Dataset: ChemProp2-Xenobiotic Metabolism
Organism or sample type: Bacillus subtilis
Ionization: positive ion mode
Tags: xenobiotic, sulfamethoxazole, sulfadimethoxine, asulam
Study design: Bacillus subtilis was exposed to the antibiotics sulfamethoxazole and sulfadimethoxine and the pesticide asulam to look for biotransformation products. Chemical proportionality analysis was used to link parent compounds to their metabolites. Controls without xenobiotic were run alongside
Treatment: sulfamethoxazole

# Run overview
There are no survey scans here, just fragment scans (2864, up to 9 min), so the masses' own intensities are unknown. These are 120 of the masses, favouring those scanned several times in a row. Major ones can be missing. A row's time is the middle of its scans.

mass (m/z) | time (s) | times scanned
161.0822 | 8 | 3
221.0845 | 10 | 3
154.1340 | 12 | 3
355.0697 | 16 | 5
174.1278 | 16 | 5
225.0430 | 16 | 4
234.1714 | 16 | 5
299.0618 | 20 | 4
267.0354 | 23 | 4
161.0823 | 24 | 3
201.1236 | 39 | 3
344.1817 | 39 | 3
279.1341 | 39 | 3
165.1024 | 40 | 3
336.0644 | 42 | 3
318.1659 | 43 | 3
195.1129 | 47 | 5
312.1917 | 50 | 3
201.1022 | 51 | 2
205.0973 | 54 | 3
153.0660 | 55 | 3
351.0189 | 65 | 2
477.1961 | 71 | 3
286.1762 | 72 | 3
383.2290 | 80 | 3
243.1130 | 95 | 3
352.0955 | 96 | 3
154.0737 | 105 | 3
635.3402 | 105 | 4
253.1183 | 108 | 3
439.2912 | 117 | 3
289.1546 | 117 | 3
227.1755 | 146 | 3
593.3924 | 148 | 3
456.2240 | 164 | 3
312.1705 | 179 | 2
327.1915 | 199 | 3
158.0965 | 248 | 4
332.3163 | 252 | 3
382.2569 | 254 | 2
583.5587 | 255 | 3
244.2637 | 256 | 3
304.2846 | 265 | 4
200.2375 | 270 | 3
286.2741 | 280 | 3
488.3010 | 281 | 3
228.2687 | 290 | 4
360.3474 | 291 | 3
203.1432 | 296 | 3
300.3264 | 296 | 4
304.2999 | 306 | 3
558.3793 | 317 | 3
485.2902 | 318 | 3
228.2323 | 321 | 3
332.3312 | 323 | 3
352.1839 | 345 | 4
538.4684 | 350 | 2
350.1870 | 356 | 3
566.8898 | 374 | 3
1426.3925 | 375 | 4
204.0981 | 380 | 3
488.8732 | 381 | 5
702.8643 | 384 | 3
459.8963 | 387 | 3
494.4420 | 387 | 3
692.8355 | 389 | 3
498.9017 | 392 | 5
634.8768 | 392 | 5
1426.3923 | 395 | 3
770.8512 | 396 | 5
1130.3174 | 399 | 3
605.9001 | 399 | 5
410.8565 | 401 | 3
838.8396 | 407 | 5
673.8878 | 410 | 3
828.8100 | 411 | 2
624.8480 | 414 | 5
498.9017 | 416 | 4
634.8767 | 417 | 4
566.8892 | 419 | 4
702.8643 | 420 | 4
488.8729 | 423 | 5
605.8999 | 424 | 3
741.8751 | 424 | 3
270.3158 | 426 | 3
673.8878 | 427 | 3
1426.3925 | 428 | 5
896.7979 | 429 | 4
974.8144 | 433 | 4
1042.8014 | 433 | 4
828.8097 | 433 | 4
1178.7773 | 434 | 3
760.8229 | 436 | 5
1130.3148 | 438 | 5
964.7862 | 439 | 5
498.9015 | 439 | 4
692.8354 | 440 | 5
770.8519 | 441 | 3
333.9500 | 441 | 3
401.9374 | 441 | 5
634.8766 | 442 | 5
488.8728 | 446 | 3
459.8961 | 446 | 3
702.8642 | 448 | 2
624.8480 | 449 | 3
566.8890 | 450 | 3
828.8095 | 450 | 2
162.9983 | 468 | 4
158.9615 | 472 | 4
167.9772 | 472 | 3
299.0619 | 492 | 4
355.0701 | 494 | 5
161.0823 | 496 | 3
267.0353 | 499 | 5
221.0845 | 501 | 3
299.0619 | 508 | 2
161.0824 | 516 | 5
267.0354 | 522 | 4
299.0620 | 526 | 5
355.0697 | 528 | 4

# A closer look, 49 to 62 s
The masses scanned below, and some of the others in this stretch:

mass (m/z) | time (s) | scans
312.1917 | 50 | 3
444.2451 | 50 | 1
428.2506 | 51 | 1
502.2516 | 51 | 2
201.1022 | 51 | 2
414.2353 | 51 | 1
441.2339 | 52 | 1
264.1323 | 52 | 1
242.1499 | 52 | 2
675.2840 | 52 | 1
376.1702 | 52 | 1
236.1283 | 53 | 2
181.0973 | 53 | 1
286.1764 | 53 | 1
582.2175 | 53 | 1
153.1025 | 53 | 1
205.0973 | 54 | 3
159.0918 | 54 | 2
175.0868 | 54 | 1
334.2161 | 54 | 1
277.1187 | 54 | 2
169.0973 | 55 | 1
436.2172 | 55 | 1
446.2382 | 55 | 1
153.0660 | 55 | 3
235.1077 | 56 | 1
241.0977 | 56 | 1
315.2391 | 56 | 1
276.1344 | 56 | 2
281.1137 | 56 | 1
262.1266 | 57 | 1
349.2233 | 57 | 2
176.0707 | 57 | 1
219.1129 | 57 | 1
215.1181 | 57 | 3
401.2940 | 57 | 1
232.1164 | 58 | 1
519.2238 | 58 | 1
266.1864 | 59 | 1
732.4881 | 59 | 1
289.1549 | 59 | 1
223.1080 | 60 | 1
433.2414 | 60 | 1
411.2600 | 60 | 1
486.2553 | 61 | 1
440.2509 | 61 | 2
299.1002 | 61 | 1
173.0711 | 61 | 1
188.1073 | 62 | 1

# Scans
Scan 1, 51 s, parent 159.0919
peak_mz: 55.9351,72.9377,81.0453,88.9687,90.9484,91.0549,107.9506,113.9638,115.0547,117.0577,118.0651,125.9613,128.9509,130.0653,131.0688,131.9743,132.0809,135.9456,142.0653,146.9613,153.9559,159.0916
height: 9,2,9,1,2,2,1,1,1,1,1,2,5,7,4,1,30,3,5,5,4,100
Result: Ion C10H11N2+, likely [M+H]+ of C10H10N2; structure open.
Fragment ions: 159.0916 = C10H11N2+ (precursor); 142.0653 = C10H8N+; 132.0809 = C9H10N+; 130.0653 = C9H8N+; 91.0549 = C7H7+; 81.0453 = C4H5N2+

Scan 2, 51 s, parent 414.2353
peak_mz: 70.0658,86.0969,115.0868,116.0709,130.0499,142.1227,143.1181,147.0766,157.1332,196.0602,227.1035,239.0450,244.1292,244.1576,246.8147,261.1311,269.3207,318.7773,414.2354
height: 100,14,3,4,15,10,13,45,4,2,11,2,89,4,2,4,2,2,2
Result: Ion C18H32N5O6+, likely [M+H]+ of C18H31N5O6; structure open. Class: Polypeptides.
Candidates for C18H31N5O6 [M+H]+, with the chance of each: CC(C)CC(NC(=O)CN)C(=O)N1CCCC1C(=O)NC(CCC(N)=O)C(=O)O (in silico): 0.06; CCC(C)C(NC(=O)CN)C(=O)N1CCCC1C(=O)NC(CCC(N)=O)C(=O)O (in silico): 0.05; other: 0.89
Fragment ions: 414.2354 = C18H32N5O6+ (precursor); 244.1292 = C10H18N3O4+; 227.1035 = C10H15N2O4+; 147.0766 = C5H11N2O3+; 143.1181 = C7H15N2O+; 142.1227 = C8H16NO+; 130.0499 = C5H8NO3+; 86.0969 = C5H12N+; 70.0658 = C4H8N+

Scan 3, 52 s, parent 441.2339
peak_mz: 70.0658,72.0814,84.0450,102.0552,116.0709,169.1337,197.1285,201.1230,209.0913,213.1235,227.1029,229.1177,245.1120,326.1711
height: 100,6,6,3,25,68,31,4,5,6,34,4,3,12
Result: Ion C20H33N4O7+, likely [M+H]+ of C20H32N4O7; structure open. Class: Polypeptides.
Candidates for C20H32N4O7 [M+H]+, with the chance of each: CC(C)C(NC(=O)C1CCCN1)C(=O)NC(CCC(=O)O)C(=O)N1CCCC1C(=O)O (in silico): 0.22; other: 0.78
Fragment ions: 326.1711 = C15H24N3O5+; 227.1029 = C10H15N2O4+; 213.1235 = C10H17N2O3+; 201.1230 = C9H17N2O3+; 197.1285 = C10H17N2O2+; 169.1337 = C9H17N2O+; 116.0709 = C5H10NO2+; 84.0450 = C4H6NO+; 72.0814 = C4H10N+; 70.0658 = C4H8N+

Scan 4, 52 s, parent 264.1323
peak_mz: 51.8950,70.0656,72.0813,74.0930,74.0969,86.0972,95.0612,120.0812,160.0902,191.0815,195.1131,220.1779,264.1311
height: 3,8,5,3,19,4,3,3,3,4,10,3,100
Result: [M+Na]+ of C11H19N3O3; a weak lead is CC(C)CC1NC(=O)C(CCC(N)=O)NC1=O or something close to it. Class: Carboxylic acids and derivatives. Another ion of the same compound would help confirm this.
Fragment ions: 264.1311 = C11H19N3NaO3+ (precursor); 195.1131 = C10H15N2O2+; 191.0815 = C10H11N2O2+; 120.0812 = C8H10N+; 95.0612 = C5H7N2+; 86.0972 = C5H12N+; 74.0969 = C4H12N+; 72.0813 = C4H10N+; 70.0656 = C4H8N+

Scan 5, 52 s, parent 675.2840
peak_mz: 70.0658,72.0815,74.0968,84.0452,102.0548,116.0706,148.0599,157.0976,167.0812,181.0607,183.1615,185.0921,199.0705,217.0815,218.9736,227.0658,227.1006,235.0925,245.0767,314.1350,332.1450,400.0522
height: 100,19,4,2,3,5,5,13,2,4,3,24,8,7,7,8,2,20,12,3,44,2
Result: The ion is C27H43N6O14+.
Fragment ions: 245.0767 = C9H13N2O6+; 235.0925 = C8H15N2O6+; 227.0658 = C9H11N2O5+; 217.0815 = C8H13N2O5+; 185.0921 = C8H13N2O3+; 181.0607 = C8H9N2O3+; 157.0976 = C7H13N2O2+; 148.0599 = C5H10NO4+; 116.0706 = C5H10NO2+; 72.0815 = C4H10N+; 70.0658 = C4H8N+

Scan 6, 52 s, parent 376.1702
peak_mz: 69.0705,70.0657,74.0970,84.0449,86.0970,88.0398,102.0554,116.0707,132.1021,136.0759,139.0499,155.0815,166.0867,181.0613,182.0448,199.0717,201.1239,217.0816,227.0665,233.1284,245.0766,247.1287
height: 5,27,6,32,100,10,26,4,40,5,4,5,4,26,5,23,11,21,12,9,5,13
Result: [M+H]+ of C15H25N3O8; a weak lead is Glu-Asp-Ile, CCC(C)C(NC(=O)C(CC(=O)O)NC(=O)C(N)CCC(=O)O)C(=O)O or something close to it. Class: Polypeptides.
Candidates for C15H25N3O8 [M+H]+, with the chance of each: Glu-Asp-Ile, CCC(C)C(NC(=O)C(CC(=O)O)NC(=O)C(N)CCC(=O)O)C(=O)O: 0.28; Glu-Asp-Leu, CC(C)CC(NC(=O)C(CC(=O)O)NC(=O)C(N)CCC(=O)O)C(=O)O: 0.05; other: 0.67
Fragment ions: 247.1287 = C10H19N2O5+; 245.0766 = C9H13N2O6+; 233.1284 = C13H17N2O2+; 227.0665 = C9H11N2O5+; 217.0816 = C8H13N2O5+; 201.1239 = C9H17N2O3+; 199.0717 = C8H11N2O4+; 182.0448 = C8H8NO4+; 181.0613 = C8H9N2O3+; 155.0815 = C7H11N2O2+; 136.0759 = C8H10NO+; 132.1021 = C6H14NO2+; 102.0554 = C4H8NO2+; 88.0398 = C3H6NO2+; 86.0970 = C5H12N+; 84.0449 = C4H6NO+; 74.0970 = C4H12N+; 70.0657 = C4H8N+; 69.0705 = C5H9+

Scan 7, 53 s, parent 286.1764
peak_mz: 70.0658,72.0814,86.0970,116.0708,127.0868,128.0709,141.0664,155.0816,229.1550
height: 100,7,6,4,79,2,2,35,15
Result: Ion C13H24N3O4+, likely [M+H]+ of C13H23N3O4; structure open.
Candidates for C13H23N3O4 [M+H]+, with the chance of each: Gly-Pro-Ile, CCC(C)C(NC(=O)C1CCCN1C(=O)CN)C(=O)O: 0.16; Gly-Pro-Leu, CC(C)CC(NC(=O)C1CCCN1C(=O)CN)C(=O)O: 0.10; other: 0.74
Fragment ions: 229.1550 = C11H21N2O3+; 155.0816 = C7H11N2O2+; 127.0868 = C6H11N2O+; 86.0970 = C5H12N+; 72.0814 = C4H10N+; 70.0658 = C4H8N+

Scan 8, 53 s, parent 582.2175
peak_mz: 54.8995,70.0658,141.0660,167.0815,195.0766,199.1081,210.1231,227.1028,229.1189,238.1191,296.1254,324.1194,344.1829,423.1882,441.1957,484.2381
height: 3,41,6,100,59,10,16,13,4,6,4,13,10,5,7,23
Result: Ion C21H37N5O12P+, likely [M+H]+ of C21H36N5O12P; structure open.
Fragment ions: 423.1882 = C19H27N4O7+; 344.1829 = C15H26N3O6+; 324.1194 = C14H18N3O6+; 238.1191 = C11H16N3O3+; 229.1189 = C10H17N2O4+; 227.1028 = C10H15N2O4+; 210.1231 = C10H16N3O2+; 199.1081 = C9H15N2O3+; 195.0766 = C9H11N2O3+; 167.0815 = C8H11N2O2+; 141.0660 = C6H9N2O2+; 70.0658 = C4H8N+

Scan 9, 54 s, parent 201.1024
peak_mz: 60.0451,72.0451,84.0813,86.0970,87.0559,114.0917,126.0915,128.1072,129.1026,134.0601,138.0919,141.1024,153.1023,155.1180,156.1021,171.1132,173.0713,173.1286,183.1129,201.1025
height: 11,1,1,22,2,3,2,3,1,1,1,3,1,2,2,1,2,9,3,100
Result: Tentative composition C12H13N2O+.

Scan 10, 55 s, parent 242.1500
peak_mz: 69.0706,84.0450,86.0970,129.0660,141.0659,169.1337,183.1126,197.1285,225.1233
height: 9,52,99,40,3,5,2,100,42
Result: Elutes with scan 4, and together they fit one molecule, C11H19N3O3, as [M+Na]+ there and [M+H]+ here. [M+H]+ of C11H19N3O3; a weak lead is CC(C)CC1NC(=O)C(CCC(N)=O)NC1=O or something close to it.
Fragment ions: 225.1233 = C11H17N2O3+; 197.1285 = C10H17N2O2+; 169.1337 = C9H17N2O+; 129.0660 = C5H9N2O2+; 86.0970 = C5H12N+; 84.0450 = C4H6NO+; 69.0706 = C5H9+

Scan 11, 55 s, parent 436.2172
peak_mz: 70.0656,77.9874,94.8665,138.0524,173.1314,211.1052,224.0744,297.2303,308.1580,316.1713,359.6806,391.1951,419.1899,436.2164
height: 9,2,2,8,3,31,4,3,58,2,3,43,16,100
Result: Elutes with scan 2, and together they fit one molecule, C18H31N5O6, as [M+H]+ there and [M+Na]+ here. So this ion is probably C18H31N5NaO6+.
Candidates for C18H31N5O6 [M+Na]+, with the chance of each: CC(C)CC(N)C(=O)NCC(=O)N1CCCC1C(=O)NC(CCC(N)=O)C(=O)O (in silico): 0.07; CCC(C)C(N)C(=O)NCC(=O)N1CCCC1C(=O)NC(CCC(N)=O)C(=O)O (in silico): 0.03; other: 0.90
Fragment ions: 436.2164 = C18H31N5NaO6+ (precursor); 419.1899 = C18H28N4NaO6+; 391.1951 = C17H28N4NaO5+; 211.1052 = C8H16N2NaO3+; 138.0524 = C5H9NNaO2+; 70.0656 = C4H8N+

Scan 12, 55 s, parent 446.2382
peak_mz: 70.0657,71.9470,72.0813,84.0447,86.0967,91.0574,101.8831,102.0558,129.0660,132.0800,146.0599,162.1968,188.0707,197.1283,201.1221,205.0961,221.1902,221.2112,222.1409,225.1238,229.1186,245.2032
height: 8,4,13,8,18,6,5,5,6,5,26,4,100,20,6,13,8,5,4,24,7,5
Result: Ion C22H32N5O5+, likely [M+H]+ of C22H31N5O5; structure open.
Candidates for C22H31N5O5 [M+H]+, with the chance of each: CC(C)CC(NC(=O)C(N)CCC(N)=O)C(=O)NC(Cc1c[nH]c2ccccc12)C(=O)O: 0.25; CCC(C)C(NC(=O)C(N)CCC(N)=O)C(=O)NC(Cc1c[nH]c2ccccc12)C(=O)O: 0.06; CC(C)CC(N)C(=O)NC(CCC(N)=O)C(=O)NC(Cc1c[nH]c2ccccc12)C(=O)O: 0.05; other: 0.64
Fragment ions: 229.1186 = C10H17N2O4+; 225.1238 = C11H17N2O3+; 221.1902 = C15H25O+; 205.0961 = C9H11N5O+•; 197.1283 = C10H17N2O2+; 188.0707 = C11H10NO2+; 146.0599 = C9H8NO+; 129.0660 = C5H9N2O2+; 102.0558 = C4H8NO2+; 86.0967 = C5H12N+; 84.0447 = C4H6NO+; 72.0813 = C4H10N+; 70.0657 = C4H8N+

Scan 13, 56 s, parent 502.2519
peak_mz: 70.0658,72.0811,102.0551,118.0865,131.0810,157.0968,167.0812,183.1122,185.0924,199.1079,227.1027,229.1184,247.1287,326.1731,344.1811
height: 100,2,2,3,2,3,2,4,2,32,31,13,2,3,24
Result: Ion C21H36N5O9+, likely [M+H]+ of C21H35N5O9; structure open. Class: Polypeptides.
Fragment ions: 229.1184 = C10H17N2O4+; 227.1027 = C10H15N2O4+; 199.1079 = C9H15N2O3+; 70.0658 = C4H8N+

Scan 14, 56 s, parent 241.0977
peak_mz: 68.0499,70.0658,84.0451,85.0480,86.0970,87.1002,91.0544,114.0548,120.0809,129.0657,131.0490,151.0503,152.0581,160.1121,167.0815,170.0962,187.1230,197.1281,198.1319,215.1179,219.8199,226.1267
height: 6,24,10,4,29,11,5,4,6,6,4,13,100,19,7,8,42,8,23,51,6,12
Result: Tentative composition C14H13N2O2+. Another ion of the same compound would help confirm this.

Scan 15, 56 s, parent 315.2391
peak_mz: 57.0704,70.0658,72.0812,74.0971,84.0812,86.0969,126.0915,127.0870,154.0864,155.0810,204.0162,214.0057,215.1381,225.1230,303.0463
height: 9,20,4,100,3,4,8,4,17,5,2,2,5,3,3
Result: Fragments with one fitting formula: 154.0864 C8H12NO2+, 126.0915 C7H12NO+, 57.0704 C4H9+.

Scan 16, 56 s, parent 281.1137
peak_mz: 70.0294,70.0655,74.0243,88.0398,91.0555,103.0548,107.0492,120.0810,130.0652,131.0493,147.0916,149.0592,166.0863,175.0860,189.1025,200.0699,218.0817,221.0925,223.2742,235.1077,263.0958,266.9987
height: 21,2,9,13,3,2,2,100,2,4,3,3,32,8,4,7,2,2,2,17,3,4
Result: Neutral formula C13H16N2O5 ([M+H]+); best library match Asp-Phe, SMILES NC(CC(=O)O)C(=O)NC(Cc1ccccc1)C(=O)O.
Fragment ions: 235.1077 = C12H15N2O3+; 221.0925 = C11H13N2O3+ (*C(N)C(=O)NC(Cc1ccccc1)C(=O)O); 218.0817 = C12H12NO3+; 189.1025 = C11H13N2O+; 175.0860 = C10H11N2O+; 166.0863 = C9H12NO2+ (*NC(Cc1ccccc1)C(=O)O); 149.0592 = C9H9O2+ (*C(Cc1ccccc1)C(=O)O); 131.0493 = C9H7O+; 130.0652 = C9H8N+; 120.0810 = C8H10N+ phenylalanine immonium; 107.0492 = C7H7O+; 103.0548 = C8H7+; 88.0398 = C3H6NO2+; 70.0294 = C3H4NO+

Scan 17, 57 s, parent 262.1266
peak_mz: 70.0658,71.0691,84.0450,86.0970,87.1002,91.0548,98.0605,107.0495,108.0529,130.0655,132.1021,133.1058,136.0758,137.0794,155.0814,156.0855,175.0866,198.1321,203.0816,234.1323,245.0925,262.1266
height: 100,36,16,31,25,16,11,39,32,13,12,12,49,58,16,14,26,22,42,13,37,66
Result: cyclo(tyrosyl-prolyl), O=C1NC(Cc2ccc(O)cc2)C(=O)N2CCCC12 or a close isomer (C14H16N2O3, [M+H]+). The selected precursor is its M+1 isotope peak.

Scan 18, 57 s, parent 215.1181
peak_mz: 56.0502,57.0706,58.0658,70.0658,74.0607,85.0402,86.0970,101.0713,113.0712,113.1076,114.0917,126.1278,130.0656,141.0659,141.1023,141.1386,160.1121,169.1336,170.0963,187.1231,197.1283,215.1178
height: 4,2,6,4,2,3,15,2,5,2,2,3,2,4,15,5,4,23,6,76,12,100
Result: The ion is C13H15N2O+. This scan alone may not settle the call.
Fragment ions: 215.1178 = C13H15N2O+ (precursor); 187.1231 = C12H15N2+; 170.0963 = C12H12N+; 160.1121 = C11H14N+; 113.0712 = C5H9N2O+; 70.0658 = C4H8N+; 58.0658 = C3H8N+; 56.0502 = C3H6N+

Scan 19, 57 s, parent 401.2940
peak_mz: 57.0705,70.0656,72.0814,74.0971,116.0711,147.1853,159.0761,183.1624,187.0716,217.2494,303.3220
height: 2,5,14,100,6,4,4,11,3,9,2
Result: Fragments with one fitting formula: 116.0711 C5H10NO2+, 72.0814 C4H10N+.

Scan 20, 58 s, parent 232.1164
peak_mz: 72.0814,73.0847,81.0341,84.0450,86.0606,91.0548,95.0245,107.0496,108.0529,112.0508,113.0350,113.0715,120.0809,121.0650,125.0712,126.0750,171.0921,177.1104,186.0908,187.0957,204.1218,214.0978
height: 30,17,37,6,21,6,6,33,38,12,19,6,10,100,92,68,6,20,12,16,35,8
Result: The ion is C13H15N2O2+. The selected precursor is its M+1 isotope peak.

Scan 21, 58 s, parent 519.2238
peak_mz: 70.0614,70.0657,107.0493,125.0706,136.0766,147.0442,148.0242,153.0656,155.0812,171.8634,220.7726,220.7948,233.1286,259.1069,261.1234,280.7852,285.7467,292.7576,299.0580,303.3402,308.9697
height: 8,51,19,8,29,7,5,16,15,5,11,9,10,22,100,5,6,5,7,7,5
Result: Ion C28H31N4O6+, likely [M+H]+ of C28H30N4O6; structure open.
Fragment ions: 261.1234 = C14H17N2O3+; 233.1286 = C13H17N2O2+; 155.0812 = C7H11N2O2+; 153.0656 = C7H9N2O2+; 148.0242 = C4H6NO5+; 147.0442 = C9H7O2+; 136.0766 = C8H10NO+; 125.0706 = C6H9N2O+; 107.0493 = C7H7O+; 70.0657 = C4H8N+

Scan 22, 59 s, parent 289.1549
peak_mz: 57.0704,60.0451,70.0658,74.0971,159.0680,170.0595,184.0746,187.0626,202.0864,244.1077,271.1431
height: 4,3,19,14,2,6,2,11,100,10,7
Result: Tentative composition C16H21N2O3+. This spectrum alone may not be enough to confirm it.
Fragment ions: 202.0864 = C12H12NO2+; 187.0626 = C11H9NO2+•; 170.0595 = C11H8NO+; 74.0971 = C4H12N+; 70.0658 = C4H8N+

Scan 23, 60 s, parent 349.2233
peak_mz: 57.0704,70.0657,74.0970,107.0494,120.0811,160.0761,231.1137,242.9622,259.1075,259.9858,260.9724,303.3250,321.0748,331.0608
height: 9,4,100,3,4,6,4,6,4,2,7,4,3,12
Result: Fragments with one fitting formula: 74.0970 C4H12N+, 57.0704 C4H9+. Formula candidates: C18H29N4O3+ 0.49.

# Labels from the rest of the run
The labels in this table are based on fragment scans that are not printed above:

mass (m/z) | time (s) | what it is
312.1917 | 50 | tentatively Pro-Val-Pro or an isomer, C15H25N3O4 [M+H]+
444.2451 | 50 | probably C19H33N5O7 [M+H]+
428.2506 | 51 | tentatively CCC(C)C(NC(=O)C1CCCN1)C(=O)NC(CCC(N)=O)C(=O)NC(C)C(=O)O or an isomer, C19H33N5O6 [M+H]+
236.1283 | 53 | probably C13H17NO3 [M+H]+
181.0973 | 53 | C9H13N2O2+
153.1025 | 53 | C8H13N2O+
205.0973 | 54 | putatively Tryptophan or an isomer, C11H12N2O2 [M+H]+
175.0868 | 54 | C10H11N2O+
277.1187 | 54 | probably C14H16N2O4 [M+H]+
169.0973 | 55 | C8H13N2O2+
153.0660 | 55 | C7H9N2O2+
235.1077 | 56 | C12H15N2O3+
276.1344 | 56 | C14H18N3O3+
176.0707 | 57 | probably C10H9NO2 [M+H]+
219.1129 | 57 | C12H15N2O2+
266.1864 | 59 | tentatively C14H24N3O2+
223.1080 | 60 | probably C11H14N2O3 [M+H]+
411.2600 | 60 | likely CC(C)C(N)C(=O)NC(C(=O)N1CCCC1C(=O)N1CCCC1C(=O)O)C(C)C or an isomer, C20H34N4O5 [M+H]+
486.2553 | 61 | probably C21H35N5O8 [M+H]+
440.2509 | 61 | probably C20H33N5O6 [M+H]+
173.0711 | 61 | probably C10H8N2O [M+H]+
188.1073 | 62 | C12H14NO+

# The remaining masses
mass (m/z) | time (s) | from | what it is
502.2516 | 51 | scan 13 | probably C21H35N5O9 [M+H]+
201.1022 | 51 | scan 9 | tentatively C12H13N2O+
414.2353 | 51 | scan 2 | probably C18H31N5O6 [M+H]+
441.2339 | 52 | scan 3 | probably C20H32N4O7 [M+H]+
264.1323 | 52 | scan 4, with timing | probably [M+Na]+ of the molecule that gives 242.1499 (tentatively CC(C)CC1NC(=O)C(CCC(N)=O)NC1=O or an isomer)
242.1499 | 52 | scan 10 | tentatively CC(C)CC1NC(=O)C(CCC(N)=O)NC1=O or an isomer, C11H19N3O3 [M+H]+
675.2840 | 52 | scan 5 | C27H43N6O14+
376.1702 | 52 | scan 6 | tentatively Glu-Asp-Ile or an isomer, C15H25N3O8 [M+H]+
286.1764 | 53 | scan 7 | probably C13H23N3O4 [M+H]+
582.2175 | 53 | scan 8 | probably C21H36N5O12P [M+H]+
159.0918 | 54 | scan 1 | probably C10H10N2 [M+H]+
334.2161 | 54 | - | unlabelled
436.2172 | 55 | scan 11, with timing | probably [M+Na]+ of the molecule that gives 414.2353 (C18H31N5O6)
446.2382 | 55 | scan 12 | probably C22H31N5O5 [M+H]+
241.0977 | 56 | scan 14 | tentatively C14H13N2O2+
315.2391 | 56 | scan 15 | unlabelled
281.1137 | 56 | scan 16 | putatively Asp-Phe, C13H16N2O5 [M+H]+
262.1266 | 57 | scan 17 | perhaps an isotope peak of C14H17N2O3+
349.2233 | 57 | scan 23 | unlabelled
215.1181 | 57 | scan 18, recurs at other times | probably C13H15N2O+ (perhaps background, or a peak's tail)
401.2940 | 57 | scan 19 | unlabelled
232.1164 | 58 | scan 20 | perhaps an isotope peak of C13H15N2O2+
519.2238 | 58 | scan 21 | probably C28H30N4O6 [M+H]+
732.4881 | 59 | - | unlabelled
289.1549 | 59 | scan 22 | tentatively C16H21N2O3+
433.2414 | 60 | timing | probably [M+Na]+ of the molecule that gives 411.2600 (C20H34N4O5)
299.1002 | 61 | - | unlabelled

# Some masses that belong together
- At 51 s, 2 masses probably come from one molecule, C18H31N5O6: 414.2353 [M+H]+ and 436.2172 [M+Na]+.
- At 52 s, 2 masses probably come from one molecule, tentatively CC(C)CC1NC(=O)C(CCC(N)=O)NC1=O or an isomer (C11H19N3O3): 242.1499 [M+H]+ and 264.1323 [M+Na]+.
- At 60 s, 2 masses probably come from one molecule, likely CC(C)C(N)C(=O)NC(C(=O)N1CCCC1C(=O)N1CCCC1C(=O)O)C(C)C or an isomer (C20H34N4O5): 411.2600 [M+H]+ and 433.2414 [M+Na]+.